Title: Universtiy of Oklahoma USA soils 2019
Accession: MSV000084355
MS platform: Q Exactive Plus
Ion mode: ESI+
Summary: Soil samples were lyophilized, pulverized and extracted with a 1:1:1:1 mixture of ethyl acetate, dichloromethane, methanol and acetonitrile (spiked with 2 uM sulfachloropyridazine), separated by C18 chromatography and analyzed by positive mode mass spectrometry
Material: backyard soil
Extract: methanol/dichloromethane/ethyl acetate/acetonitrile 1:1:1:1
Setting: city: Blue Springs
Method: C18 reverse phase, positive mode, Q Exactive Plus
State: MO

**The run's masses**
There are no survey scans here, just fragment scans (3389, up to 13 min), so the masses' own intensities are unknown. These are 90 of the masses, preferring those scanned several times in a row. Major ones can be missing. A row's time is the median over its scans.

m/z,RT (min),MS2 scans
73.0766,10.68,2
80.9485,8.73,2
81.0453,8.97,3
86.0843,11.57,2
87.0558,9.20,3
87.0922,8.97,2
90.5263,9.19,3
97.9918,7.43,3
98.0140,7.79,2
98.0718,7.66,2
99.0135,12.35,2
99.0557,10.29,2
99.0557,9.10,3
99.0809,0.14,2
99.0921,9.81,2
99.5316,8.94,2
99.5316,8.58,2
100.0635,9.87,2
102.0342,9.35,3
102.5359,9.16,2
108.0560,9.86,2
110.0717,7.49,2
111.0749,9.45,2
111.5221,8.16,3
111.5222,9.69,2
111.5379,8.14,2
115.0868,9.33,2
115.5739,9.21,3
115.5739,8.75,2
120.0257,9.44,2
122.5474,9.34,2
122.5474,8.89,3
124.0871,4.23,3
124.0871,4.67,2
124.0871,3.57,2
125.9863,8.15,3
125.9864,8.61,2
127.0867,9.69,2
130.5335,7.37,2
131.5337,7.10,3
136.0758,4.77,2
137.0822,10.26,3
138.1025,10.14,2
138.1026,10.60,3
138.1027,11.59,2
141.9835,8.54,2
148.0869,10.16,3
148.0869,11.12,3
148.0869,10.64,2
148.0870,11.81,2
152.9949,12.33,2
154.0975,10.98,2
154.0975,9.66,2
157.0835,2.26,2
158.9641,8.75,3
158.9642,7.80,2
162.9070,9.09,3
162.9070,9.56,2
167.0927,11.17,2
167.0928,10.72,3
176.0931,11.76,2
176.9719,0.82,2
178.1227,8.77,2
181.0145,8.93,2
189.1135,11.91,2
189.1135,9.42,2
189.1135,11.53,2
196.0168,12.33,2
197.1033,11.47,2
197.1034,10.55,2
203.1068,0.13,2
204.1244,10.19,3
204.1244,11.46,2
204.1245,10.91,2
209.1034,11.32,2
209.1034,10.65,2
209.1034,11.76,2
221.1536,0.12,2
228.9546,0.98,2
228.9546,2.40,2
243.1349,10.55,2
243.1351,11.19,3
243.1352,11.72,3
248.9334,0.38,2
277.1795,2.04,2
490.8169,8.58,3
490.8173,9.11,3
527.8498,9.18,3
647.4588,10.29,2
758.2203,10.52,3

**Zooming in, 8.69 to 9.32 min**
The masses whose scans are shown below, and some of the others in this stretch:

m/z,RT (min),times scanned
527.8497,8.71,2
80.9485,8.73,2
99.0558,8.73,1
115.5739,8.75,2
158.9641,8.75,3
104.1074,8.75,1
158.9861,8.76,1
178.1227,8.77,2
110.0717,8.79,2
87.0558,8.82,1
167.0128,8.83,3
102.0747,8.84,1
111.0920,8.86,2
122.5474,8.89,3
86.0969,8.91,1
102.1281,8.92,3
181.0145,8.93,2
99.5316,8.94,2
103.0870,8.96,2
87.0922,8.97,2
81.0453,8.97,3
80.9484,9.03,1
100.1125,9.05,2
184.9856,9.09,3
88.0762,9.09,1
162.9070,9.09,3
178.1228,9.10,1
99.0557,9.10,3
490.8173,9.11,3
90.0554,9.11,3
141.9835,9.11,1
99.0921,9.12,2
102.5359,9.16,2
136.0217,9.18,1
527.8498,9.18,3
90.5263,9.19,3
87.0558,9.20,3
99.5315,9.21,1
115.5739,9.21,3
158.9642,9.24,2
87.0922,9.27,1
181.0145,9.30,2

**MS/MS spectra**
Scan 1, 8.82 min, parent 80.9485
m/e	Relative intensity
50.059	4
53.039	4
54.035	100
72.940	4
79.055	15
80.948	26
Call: No confident match or formula.

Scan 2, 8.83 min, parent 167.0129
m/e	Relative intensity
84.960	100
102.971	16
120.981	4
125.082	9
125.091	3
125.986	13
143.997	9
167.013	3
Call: Likely inorganic or metal-containing ion. Estimated probability 0.80.

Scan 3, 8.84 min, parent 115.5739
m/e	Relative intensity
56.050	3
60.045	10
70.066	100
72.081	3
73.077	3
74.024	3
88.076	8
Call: Unassigned.

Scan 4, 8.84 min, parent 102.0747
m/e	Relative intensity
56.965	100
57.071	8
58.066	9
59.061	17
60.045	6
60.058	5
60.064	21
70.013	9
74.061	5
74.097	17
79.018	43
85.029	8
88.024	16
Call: Mass differences fit C2H2O to 60.064.

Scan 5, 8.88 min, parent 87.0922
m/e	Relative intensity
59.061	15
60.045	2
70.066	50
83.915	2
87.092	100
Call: Tentatively Piperazine, C1CNCCN1 (C4H10N2, [M+H]+). Estimated probability 0.69.
Assigned peaks:
m/z 87.092 C4H11N2+ precursor
m/z 70.066 C4H8N+ (loss of NH3)
m/z 59.061 C2H7N2+ (loss of C2H4)
Possible structures for C4H10N2 [M+H]+ (probability):
Piperazine, C1CNCCN1 (69%)
pyrrolidin-3-amine, NC1CCNC1 (4%)
none of these (27%)

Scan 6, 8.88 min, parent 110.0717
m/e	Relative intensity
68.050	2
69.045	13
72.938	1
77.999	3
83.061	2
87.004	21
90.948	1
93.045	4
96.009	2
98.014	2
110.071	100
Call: Best ion formula, uncertain: C5H8N3+.

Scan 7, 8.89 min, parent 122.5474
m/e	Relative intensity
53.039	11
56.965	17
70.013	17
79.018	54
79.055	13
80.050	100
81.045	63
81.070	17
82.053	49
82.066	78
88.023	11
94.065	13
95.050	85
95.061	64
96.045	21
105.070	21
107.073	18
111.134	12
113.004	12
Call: Not annotated.

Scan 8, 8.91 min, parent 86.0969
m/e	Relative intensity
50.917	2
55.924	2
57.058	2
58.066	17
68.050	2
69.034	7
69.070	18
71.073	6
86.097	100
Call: Ion C5H12N+, likely [M+H]+ of C5H11N; structure open. Estimated probability 0.76.
Assigned peaks:
m/z 86.097 C5H12N+ precursor
m/z 69.070 C5H9+ (loss of NH3)
m/z 58.066 C3H8N+ (loss of C2H4)
Possible structures for C5H11N [M+H]+ (probability):
pentan-3-imine, CCC(=N)CC (6%)
pentan-2-imine, CCCC(C)=N (4%)
none of these (90%)

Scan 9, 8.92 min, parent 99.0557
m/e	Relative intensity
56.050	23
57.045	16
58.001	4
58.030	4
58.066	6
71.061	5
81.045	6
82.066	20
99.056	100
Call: Ion C4H7N2O+, likely [M+H]+ of C4H6N2O; structure open. Estimated probability 0.90.
Assigned peaks:
m/z 99.056 C4H7N2O+ precursor
m/z 81.045 C4H5N2+ (loss of H2O)
m/z 71.061 C3H7N2+ (loss of CO)
m/z 58.030 C2H4NO+ (loss of C2H3N)
m/z 57.045 C2H5N2+ (loss of C2H2O)
m/z 56.050 C3H6N+ (loss of HNCO)

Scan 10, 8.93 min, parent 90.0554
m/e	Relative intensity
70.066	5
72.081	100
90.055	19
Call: Composition C3H8NO2+; not identified further. Some main peaks are unassigned, so the spectrum may be mixed.

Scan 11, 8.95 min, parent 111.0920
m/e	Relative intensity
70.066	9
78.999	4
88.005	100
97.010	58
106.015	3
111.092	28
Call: Composition C6H11N2+; not identified further. A better scan would help confirm this. Some main peaks are unassigned, so the spectrum may be mixed.

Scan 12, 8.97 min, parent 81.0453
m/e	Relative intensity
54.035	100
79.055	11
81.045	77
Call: Ion C4H5N2+, likely [M+H]+ of C4H4N2; structure open. Estimated probability 0.75.
Assigned peaks:
m/z 81.045 C4H5N2+ precursor
m/z 54.035 C3H4N+ (loss of HCN)
Possible structures for C4H4N2 [M+H]+ (probability):
Pyrazine, c1cnccn1 (22%)
Pyrimidine, c1cncnc1 (16%)
Pyridazine, c1ccnnc1 (5%)
none of these (57%)

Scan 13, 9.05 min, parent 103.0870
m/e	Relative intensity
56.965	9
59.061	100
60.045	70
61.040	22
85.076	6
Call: Ion C4H11N2O+, likely [M+H]+ of C4H10N2O; structure open. Estimated probability 0.90.
Assigned peaks:
m/z 85.076 C4H9N2+ (loss of H2O)
m/z 60.045 C2H6NO+ (loss of C2H5N)
m/z 59.061 C2H7N2+ (loss of C2H4O)
Possible structures for C4H10N2O [M+H]+ (probability):
2,5-dimethyl-1,3,4-oxadiazolidine, CC1NNC(C)O1 (9%)
3,5-dimethyl-1,2,4-oxadiazolidine, CC1NOC(C)N1 (3%)
none of these (88%)

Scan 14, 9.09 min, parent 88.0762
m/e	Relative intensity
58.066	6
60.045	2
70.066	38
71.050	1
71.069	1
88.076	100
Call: Ion C4H10NO+, likely [M+H]+ of C4H9NO; structure open. Estimated probability 0.80.
Assigned peaks:
m/z 88.076 C4H10NO+ precursor
m/z 70.066 C4H8N+ (loss of H2O)
m/z 60.045 C2H6NO+ (loss of C2H4)
m/z 58.066 C3H8N+ (loss of CH2O)
Possible structures for C4H9NO [M+H]+ (probability):
2-methylazetidin-2-ol, CC1(O)CCN1 (6%)
3-aminobut-3-en-2-ol, C=C(N)C(C)O (5%)
1-imino-2-methylpropan-2-ol, CC(C)(O)C=N (3%)
none of these (86%)

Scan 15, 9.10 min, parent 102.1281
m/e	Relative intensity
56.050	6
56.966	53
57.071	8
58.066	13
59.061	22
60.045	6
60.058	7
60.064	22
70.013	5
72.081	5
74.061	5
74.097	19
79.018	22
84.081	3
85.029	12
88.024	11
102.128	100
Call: Best ion formula, uncertain: C6H16N+.

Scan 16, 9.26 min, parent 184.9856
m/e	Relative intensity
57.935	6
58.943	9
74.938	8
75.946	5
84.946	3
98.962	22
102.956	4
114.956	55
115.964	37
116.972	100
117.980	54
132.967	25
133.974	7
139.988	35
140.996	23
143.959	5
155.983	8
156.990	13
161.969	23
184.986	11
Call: Likely inorganic or metal-containing ion. Estimated probability 0.80.

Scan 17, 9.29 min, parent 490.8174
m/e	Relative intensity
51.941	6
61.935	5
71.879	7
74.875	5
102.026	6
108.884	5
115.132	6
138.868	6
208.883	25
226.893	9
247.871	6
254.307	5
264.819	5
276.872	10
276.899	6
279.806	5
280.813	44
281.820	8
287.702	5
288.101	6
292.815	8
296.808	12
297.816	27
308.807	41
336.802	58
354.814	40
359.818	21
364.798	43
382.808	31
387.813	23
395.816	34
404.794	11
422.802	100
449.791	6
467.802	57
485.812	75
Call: Likely inorganic or metal-containing ion. Estimated probability 0.80.

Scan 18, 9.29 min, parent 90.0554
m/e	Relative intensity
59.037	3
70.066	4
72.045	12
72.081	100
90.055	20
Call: Composition C3H8NO2+; not identified further. Some main peaks are unassigned, so the spectrum may be mixed.

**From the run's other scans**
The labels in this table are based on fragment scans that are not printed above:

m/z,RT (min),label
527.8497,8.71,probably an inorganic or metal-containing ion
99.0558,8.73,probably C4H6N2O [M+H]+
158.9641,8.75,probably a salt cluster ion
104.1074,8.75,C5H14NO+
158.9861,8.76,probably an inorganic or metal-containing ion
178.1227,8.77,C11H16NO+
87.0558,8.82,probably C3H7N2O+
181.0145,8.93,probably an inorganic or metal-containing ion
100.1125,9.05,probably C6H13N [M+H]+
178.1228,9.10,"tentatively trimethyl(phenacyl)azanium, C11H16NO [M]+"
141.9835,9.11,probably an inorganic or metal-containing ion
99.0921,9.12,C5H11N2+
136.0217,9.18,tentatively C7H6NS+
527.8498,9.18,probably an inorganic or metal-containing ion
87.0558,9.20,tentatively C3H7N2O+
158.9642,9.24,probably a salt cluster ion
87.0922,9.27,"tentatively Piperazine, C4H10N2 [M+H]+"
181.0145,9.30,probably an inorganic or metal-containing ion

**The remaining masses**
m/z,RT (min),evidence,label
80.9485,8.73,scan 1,unlabelled
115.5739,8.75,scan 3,unlabelled
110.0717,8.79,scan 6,tentatively C5H8N3+
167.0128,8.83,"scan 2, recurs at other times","probably an inorganic or metal-containing ion (perhaps background, or a peak's tail)"
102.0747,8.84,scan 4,unlabelled
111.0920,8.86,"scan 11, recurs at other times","probably C6H11N2+ (the spectrum may be mixed) (perhaps background, or a peak's tail)"
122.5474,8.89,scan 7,unlabelled
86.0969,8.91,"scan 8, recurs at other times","probably C5H11N [M+H]+ (perhaps background, or a peak's tail)"
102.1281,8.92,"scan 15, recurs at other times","tentatively C6H16N+ (perhaps background, or a peak's tail)"
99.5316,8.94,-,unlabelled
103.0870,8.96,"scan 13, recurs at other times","probably C4H10N2O [M+H]+ (perhaps background, or a peak's tail)"
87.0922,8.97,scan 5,"tentatively Piperazine, C4H10N2 [M+H]+"
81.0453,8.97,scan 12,probably C4H4N2 [M+H]+
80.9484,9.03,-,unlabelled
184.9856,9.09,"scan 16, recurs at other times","probably an inorganic or metal-containing ion (perhaps background, or a peak's tail)"
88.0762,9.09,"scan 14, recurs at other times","probably C4H9NO [M+H]+ (perhaps background, or a peak's tail)"
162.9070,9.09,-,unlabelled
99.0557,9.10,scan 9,probably C4H6N2O [M+H]+
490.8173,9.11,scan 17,probably an inorganic or metal-containing ion
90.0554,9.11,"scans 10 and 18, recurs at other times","probably C3H8NO2+ (the spectrum may be mixed) (perhaps background, or a peak's tail)"
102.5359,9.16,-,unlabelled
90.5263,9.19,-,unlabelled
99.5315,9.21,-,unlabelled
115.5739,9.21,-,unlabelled